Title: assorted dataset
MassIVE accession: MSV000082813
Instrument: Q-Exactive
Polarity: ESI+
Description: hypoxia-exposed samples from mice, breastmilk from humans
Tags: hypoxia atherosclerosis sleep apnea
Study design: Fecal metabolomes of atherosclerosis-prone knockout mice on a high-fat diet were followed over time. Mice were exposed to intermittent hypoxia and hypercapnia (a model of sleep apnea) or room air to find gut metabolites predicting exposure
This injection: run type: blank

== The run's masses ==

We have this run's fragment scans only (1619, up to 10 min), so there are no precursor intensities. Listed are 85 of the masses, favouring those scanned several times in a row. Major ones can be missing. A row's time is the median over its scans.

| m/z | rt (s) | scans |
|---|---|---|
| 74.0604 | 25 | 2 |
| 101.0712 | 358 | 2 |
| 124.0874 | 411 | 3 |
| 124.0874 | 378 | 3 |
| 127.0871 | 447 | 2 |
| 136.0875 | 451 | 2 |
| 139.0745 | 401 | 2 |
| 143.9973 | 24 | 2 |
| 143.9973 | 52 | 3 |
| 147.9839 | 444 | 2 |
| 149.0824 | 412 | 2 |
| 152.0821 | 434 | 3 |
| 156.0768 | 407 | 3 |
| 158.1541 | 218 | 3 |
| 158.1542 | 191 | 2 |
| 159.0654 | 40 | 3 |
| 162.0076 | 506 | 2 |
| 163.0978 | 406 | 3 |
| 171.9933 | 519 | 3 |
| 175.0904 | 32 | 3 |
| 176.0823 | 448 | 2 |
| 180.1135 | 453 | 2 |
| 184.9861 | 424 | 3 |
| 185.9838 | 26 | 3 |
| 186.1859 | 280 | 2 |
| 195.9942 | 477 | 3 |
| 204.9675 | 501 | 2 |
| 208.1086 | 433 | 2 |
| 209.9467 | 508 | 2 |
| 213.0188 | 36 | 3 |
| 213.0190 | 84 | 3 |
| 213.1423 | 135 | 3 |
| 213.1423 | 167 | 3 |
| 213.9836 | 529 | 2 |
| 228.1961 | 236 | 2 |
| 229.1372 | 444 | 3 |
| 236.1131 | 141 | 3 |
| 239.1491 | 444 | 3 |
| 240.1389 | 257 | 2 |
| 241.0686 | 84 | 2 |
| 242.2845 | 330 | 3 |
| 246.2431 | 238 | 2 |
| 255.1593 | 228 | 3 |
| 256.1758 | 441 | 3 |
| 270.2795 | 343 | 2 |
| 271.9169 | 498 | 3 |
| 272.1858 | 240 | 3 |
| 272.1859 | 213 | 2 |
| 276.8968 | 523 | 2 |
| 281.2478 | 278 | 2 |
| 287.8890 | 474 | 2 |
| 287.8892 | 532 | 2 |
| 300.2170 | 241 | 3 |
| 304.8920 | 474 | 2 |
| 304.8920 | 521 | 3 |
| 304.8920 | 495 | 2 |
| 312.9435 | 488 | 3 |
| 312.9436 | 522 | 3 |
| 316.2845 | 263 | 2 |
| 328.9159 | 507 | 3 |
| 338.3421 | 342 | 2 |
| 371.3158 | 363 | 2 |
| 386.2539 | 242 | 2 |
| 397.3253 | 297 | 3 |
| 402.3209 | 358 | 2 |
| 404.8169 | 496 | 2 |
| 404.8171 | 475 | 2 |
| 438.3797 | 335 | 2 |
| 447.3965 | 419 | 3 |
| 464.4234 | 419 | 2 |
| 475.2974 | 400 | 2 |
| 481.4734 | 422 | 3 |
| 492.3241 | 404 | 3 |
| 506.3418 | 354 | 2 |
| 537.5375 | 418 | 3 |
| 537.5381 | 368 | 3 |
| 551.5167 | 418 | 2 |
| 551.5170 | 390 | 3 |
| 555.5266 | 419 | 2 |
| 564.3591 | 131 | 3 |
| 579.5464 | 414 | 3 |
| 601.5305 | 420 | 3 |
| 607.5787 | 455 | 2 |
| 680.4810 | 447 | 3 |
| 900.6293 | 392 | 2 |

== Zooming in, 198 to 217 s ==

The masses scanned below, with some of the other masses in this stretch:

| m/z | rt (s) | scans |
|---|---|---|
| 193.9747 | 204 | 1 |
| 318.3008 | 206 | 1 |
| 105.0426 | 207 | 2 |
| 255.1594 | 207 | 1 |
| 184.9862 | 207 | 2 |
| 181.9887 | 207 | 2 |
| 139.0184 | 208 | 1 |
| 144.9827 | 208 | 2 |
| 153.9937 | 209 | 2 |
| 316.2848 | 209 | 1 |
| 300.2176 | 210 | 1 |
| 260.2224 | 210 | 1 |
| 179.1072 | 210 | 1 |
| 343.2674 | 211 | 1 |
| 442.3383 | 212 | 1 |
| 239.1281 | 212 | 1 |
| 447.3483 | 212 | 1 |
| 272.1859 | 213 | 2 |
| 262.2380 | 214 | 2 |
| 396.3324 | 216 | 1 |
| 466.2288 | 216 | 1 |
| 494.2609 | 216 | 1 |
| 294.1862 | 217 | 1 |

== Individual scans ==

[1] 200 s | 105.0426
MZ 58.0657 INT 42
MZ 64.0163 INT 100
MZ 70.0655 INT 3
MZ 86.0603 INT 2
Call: Tentative composition C4H6N2Na+. Another ion of the same compound would help confirm this. Confidence 0.73.
Peaks: 64.0163: C2H3NNa+ (C2H3N lost)

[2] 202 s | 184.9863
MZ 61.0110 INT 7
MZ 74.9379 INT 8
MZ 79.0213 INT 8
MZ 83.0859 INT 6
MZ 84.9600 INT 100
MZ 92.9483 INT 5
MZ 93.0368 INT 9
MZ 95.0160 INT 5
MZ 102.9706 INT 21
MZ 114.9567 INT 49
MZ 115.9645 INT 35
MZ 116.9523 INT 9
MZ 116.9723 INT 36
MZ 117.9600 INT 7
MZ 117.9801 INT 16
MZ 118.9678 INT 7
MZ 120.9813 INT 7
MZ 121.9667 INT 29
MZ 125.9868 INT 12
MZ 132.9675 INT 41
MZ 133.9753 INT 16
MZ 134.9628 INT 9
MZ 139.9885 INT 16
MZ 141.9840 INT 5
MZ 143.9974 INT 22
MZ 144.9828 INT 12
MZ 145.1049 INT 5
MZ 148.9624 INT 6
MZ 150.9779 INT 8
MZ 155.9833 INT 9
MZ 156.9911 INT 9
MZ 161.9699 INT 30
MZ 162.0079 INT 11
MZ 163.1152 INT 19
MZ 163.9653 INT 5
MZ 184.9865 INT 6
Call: Likely inorganic or metal-containing ion. Confidence 0.80.

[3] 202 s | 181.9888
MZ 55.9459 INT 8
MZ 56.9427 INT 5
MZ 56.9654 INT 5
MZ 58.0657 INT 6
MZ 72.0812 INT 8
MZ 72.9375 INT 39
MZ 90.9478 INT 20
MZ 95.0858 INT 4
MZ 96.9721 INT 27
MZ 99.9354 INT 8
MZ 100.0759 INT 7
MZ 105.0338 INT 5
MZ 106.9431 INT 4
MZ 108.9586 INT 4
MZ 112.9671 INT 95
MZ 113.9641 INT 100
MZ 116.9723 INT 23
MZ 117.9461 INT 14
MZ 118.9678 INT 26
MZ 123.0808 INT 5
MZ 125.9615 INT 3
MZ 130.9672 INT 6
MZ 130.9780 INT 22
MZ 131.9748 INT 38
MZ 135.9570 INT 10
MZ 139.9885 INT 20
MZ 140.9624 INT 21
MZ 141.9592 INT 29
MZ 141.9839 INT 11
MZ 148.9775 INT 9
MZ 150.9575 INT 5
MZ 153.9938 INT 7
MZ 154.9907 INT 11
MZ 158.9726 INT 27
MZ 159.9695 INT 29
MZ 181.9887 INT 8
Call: Likely inorganic or metal-containing ion. Confidence 0.80.

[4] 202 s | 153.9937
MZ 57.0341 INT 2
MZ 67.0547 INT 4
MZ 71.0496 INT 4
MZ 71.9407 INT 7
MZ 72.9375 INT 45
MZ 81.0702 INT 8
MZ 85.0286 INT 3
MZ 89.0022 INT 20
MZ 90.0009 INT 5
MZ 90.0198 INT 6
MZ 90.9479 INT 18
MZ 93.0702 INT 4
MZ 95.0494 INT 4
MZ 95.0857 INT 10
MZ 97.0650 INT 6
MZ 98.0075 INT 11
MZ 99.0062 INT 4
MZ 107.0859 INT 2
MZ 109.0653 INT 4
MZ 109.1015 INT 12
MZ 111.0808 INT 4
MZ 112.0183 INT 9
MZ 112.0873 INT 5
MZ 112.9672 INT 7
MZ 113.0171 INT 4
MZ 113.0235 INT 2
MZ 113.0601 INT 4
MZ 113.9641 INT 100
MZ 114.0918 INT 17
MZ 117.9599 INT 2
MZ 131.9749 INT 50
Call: Likely inorganic or metal-containing ion. Confidence 0.80.

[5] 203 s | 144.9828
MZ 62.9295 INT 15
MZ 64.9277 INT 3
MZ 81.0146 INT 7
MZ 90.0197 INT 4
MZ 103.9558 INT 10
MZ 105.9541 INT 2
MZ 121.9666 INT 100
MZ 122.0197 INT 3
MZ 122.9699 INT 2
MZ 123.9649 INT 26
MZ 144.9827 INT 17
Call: Likely inorganic or metal-containing ion. Confidence 0.80.

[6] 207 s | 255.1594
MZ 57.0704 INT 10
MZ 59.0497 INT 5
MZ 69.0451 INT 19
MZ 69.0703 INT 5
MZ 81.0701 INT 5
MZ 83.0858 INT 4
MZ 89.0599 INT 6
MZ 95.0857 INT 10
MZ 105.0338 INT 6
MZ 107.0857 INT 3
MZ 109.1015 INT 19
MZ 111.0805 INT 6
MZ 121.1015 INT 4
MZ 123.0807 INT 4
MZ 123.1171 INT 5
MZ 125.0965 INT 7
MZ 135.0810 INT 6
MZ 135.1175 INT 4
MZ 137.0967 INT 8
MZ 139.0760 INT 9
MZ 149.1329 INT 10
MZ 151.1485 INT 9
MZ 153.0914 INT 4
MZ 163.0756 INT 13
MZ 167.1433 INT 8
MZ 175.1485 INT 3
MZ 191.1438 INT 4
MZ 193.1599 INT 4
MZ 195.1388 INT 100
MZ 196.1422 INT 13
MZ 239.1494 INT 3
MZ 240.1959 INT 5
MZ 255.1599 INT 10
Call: C14H23O4+; most likely C14H22O4 as [M+H]+. No structure assigned. Confidence 0.88.
Peaks: 57.0704: C4H9+ | 59.0497: C3H7O+ | 69.0703: C5H9+ | 81.0701: C6H9+ | 83.0858: C6H11+ | 95.0857: C7H11+ | 105.0338: C7H5O+ | 109.1015: C8H13+ | 111.0805: C7H11O+ | 121.1015: C9H13+ | 123.1171: C9H15+ | 125.0965: C8H13O+ | 135.0810: C9H11O+ | 135.1175: C10H15+ | 137.0967: C9H13O+ | 139.0760: C8H11O2+ | 149.1329: C11H17+ | 151.1485: C11H19+ | 167.1433: C11H19O+ (C3H4O3 lost) | 191.1438: C13H19O+ (CH2O2 + H2O lost) | 193.1599: C13H21O+ (CH2O3 lost) | 195.1388: C12H19O2+ (C2H4O2 lost) | 255.1599: precursor

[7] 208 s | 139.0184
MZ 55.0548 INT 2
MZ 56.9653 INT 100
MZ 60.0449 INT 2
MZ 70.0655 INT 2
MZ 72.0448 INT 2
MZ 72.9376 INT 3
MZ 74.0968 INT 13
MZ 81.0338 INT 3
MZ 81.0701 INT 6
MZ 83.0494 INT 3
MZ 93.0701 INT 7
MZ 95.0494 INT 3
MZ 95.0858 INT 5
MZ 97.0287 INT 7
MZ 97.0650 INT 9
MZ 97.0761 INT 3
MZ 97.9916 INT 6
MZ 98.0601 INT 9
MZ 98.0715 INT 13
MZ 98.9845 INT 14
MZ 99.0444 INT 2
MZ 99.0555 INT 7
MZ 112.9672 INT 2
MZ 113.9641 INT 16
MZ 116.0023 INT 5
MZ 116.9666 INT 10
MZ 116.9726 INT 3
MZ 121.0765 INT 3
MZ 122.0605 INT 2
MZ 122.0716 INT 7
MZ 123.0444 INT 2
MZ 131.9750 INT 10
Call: No annotation.

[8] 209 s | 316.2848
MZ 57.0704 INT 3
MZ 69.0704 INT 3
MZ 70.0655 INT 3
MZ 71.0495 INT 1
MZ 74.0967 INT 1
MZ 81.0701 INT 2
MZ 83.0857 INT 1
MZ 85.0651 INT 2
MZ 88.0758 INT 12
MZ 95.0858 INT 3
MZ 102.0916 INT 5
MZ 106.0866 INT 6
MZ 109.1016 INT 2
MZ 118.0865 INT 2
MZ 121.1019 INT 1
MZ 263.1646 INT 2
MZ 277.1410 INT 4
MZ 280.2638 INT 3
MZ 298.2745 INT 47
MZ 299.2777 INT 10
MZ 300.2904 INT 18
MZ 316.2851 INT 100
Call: Ion formula C18H38NO3+; adduct and structure open. Confidence 0.99.
Peaks: 57.0704: C4H9+ | 69.0704: C5H9+ | 81.0701: C6H9+ | 95.0858: C7H11+ | 280.2638: C18H34NO+ (2 H2O lost) | 298.2745: C18H36NO2+ (H2O lost) | 316.2851: precursor

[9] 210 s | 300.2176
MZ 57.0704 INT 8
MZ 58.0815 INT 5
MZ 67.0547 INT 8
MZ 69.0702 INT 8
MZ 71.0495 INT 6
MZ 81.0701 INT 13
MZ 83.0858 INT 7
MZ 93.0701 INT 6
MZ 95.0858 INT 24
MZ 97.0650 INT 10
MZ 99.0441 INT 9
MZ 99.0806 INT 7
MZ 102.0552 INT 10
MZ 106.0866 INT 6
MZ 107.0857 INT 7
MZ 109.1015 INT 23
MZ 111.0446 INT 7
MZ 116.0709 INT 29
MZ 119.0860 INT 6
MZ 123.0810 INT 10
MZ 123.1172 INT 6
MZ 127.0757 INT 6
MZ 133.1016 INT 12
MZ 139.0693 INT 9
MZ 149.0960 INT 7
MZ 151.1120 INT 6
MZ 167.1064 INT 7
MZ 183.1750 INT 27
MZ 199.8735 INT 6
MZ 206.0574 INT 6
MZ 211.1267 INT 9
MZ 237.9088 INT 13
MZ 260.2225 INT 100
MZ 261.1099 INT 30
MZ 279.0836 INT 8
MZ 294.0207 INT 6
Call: C16H30NO4+; most likely C16H29NO4 as [M+H]+. No structure assigned. Confidence 0.72.
Ranked candidates for C16H29NO4 [M+H]+: CCCCCCCCCCCC(=O)N(CC(=O)O)C(C)=O (in silico), p=8% | 2-(2-oxotridecanoylamino)propanoic acid, CCCCCCCCCCCC(=O)C(=O)NC(C)C(=O)O, p=5% | CCCCCCCCCCCC(=O)CC(=O)NCC(=O)O (in silico), p=4% | not listed, p=83%
Peaks: 57.0704: C4H9+ | 67.0547: C5H7+ | 69.0702: C5H9+ | 71.0495: C4H7O+ | 81.0701: C6H9+ | 83.0858: C6H11+ | 93.0701: C7H9+ | 95.0858: C7H11+ | 97.0650: C6H9O+ | 99.0441: C5H7O2+ | 99.0806: C6H11O+ | 102.0552: C4H8NO2+ | 106.0866: C4H12NO2+ | 107.0857: C8H11+ | 109.1015: C8H13+ | 111.0446: C6H7O2+ | 116.0709: C5H10NO2+ | 119.0860: C9H11+ | 123.0810: C8H11O+ | 123.1172: C9H15+ | 127.0757: C7H11O2+ | 133.1016: C10H13+ | 149.0960: C10H13O+ | 151.1120: C10H15O+ | 167.1064: C10H15O2+ | 183.1750: C12H23O+

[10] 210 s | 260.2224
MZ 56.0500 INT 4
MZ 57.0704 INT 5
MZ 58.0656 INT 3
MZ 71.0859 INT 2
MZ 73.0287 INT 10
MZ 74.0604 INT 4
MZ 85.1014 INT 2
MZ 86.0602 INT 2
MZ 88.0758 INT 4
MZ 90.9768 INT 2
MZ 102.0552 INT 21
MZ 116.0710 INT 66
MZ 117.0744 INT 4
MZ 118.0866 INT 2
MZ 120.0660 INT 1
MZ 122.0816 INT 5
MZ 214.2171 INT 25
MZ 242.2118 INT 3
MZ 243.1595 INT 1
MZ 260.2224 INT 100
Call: Ion formula C14H30NO3+; adduct and structure open. Confidence 1.00. Class: Carboxylic acids and derivatives.
Peaks: 56.0500: C3H6N+ | 57.0704: C4H9+ | 58.0656: C3H8N+ | 73.0287: C3H5O2+ | 74.0604: C3H8NO+ | 88.0758: C4H10NO+ | 102.0552: C4H8NO2+ | 116.0710: C5H10NO2+ | 122.0816: C4H12NO3+ | 214.2171: C13H28NO+ (CH2O2 lost) | 242.2118: C14H28NO2+ (H2O lost) | 260.2224: precursor

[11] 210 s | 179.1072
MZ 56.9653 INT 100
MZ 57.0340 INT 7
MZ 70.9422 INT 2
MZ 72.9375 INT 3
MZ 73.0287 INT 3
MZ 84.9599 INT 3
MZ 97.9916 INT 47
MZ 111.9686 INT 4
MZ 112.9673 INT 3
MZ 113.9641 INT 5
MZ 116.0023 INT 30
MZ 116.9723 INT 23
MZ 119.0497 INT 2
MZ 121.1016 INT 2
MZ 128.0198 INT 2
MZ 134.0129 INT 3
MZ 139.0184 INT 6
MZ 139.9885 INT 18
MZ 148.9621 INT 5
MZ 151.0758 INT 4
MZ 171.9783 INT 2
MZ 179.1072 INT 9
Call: Tentative composition C11H15O2+. Possibly formed in the source. Much of the strong signal is not assigned to this ion.

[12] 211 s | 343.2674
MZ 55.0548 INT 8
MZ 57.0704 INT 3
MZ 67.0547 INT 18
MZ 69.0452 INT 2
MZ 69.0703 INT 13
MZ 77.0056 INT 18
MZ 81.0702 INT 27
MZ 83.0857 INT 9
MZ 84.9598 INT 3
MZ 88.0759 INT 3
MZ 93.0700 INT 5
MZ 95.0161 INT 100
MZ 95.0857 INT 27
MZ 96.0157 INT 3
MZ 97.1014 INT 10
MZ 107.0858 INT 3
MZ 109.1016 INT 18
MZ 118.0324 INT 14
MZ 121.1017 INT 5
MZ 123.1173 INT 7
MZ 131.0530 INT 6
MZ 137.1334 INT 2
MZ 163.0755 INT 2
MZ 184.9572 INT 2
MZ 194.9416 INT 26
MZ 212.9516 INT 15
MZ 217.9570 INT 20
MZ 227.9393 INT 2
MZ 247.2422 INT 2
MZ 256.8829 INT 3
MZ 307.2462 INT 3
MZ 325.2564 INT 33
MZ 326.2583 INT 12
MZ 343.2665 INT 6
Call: Candidate ion formulas, none certain: C20H39O2S+, score 0.31. Losses from the precursor: H2O to 325.2564. Small ions: 123.1173 C9H15+, 109.1016 C8H13+, 97.1014 C7H13+, 95.0857 C7H11+, 83.0857 C6H11+, 81.0702 C6H9+, 69.0703 C5H9+, 67.0547 C5H7+, 55.0548 C4H7+.

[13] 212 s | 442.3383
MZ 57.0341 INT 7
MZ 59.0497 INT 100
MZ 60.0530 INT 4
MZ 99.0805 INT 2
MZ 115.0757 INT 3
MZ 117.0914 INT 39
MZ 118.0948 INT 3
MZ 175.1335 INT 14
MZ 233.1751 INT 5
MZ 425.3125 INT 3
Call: Likely PPG (7), CC(O)COC(C)COC(C)COC(C)COC(C)COC(C)COC(C)CO (C21H44O8, [M+NH4]+). Confidence 0.86. Class: Organooxygen compounds.
Ranked candidates for C21H44O8 [M+NH4]+: PPG (7), CC(O)COC(C)COC(C)COC(C)COC(C)COC(C)COC(C)CO, p=86% | CC(O)COCC(C)OCC(C)OCC(C)OCC(C)OCC(C)OCC(C)O, p=3% | not listed, p=11%
Peaks: 57.0341: C3H5O+ | 59.0497: C3H7O+ | 117.0914: C6H13O2+ | 175.1335: C9H19O3+ | 233.1751: C12H25O4+

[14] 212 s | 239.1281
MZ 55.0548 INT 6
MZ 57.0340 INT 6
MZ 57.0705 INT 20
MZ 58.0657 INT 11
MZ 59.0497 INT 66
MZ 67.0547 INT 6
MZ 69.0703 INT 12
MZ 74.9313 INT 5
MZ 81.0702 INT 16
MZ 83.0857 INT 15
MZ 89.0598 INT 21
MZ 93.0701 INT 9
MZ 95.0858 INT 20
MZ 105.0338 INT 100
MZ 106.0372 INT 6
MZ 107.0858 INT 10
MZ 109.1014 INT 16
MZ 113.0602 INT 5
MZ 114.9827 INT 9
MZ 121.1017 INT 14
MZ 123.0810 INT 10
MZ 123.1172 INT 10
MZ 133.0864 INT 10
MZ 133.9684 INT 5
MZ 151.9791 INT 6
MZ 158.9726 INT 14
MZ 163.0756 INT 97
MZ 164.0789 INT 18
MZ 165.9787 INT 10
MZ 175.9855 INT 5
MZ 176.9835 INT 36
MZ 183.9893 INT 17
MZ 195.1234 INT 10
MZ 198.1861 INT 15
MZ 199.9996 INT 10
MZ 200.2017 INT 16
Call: C13H19O4+; most likely C13H18O4 as [M+H]+. No structure assigned. Confidence 0.89. Class: Benzene and substituted derivatives.
Peaks: 55.0548: C4H7+ | 57.0340: C3H5O+ | 57.0705: C4H9+ | 59.0497: C3H7O+ | 67.0547: C5H7+ | 69.0703: C5H9+ | 81.0702: C6H9+ | 83.0857: C6H11+ | 89.0598: C4H9O2+ | 93.0701: C7H9+ | 95.0858: C7H11+ | 105.0338: C7H5O+ | 107.0858: C8H11+ | 109.1014: C8H13+ | 113.0602: C6H9O2+ | 121.1017: C9H13+ | 123.0810: C8H11O+ | 123.1172: C9H15+ | 133.0864: C6H13O3+ | 163.0756: C10H11O2+ (C3H8O2 lost)

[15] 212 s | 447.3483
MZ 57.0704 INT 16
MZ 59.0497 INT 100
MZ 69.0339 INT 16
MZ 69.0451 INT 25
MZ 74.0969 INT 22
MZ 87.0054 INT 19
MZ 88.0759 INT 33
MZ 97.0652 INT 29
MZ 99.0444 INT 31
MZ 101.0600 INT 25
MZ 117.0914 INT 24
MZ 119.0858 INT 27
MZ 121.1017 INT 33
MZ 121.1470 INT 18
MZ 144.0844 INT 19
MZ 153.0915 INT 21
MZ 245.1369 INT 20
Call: Small ions: 121.1017 C9H13+, 119.0858 C9H11+, 117.0914 C6H13O2+, 99.0444 C5H7O2+, 97.0652 C6H9O+, 88.0759 C4H10NO+, 74.0969 C4H12N+, 69.0451 C3H5N2+, 69.0339 C4H5O+, 59.0497 C3H7O+, 57.0704 C4H9+.

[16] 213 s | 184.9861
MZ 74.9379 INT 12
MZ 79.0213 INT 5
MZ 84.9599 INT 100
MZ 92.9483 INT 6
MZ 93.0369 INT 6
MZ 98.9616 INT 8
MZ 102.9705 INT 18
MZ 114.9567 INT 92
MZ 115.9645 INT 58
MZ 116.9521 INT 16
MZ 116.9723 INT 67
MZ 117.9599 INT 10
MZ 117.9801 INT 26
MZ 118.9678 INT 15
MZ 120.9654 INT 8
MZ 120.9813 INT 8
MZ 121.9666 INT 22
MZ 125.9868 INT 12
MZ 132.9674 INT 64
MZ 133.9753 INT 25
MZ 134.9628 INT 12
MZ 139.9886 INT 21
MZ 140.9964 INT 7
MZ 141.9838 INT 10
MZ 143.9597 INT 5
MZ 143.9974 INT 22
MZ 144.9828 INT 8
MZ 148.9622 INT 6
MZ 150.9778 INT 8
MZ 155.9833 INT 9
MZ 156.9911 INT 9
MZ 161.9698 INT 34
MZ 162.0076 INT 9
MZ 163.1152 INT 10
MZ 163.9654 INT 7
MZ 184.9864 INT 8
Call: Likely inorganic or metal-containing ion. Confidence 0.80.

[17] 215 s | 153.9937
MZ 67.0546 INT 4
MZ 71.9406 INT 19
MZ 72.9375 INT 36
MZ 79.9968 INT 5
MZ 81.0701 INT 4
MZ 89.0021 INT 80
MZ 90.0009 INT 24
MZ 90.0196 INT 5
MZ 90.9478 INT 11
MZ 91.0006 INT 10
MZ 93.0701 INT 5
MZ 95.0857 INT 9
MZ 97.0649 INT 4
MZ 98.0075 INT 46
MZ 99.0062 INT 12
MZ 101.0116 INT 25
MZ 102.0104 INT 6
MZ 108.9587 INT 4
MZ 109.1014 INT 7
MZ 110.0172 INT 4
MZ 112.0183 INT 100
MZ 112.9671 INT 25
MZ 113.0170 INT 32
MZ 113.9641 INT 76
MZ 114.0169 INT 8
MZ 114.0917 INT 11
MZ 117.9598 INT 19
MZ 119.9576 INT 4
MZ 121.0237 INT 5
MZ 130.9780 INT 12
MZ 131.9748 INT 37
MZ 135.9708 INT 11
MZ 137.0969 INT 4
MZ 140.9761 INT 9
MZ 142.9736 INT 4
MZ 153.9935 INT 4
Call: Likely inorganic or metal-containing ion. Confidence 0.80.

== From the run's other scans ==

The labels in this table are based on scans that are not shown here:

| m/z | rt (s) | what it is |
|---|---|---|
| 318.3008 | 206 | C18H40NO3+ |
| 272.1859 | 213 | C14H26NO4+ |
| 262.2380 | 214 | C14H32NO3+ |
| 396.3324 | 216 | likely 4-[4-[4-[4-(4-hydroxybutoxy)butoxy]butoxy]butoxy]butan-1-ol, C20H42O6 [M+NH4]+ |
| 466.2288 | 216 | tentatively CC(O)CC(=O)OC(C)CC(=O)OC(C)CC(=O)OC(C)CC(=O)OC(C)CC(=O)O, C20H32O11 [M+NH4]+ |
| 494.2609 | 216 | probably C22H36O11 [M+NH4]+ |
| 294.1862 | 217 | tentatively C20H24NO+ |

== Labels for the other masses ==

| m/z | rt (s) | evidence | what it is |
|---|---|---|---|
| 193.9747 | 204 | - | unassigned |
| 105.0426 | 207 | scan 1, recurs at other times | tentatively C4H6N2Na+ (perhaps background, or a peak's tail) |
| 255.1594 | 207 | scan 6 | probably C14H22O4 [M+H]+ |
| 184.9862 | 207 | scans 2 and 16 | probably an inorganic or metal-containing ion |
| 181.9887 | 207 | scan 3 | probably an inorganic or metal-containing ion |
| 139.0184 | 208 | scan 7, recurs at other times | unassigned (perhaps background, or a peak's tail) |
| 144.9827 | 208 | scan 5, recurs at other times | probably an inorganic or metal-containing ion (perhaps background, or a peak's tail) |
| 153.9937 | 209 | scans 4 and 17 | probably an inorganic or metal-containing ion |
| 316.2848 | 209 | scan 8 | C18H38NO3+ |
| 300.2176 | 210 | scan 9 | probably C16H29NO4 [M+H]+ |
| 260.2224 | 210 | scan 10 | C14H30NO3+ |
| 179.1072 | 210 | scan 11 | tentatively C11H15O2+ (the spectrum may be mixed) |
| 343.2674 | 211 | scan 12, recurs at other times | unassigned (perhaps background, or a peak's tail) |
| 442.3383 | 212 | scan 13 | likely PPG (7), C21H44O8 [M+NH4]+, usually a lab contaminant |
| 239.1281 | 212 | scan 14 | probably C13H18O4 [M+H]+ |
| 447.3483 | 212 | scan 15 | unassigned |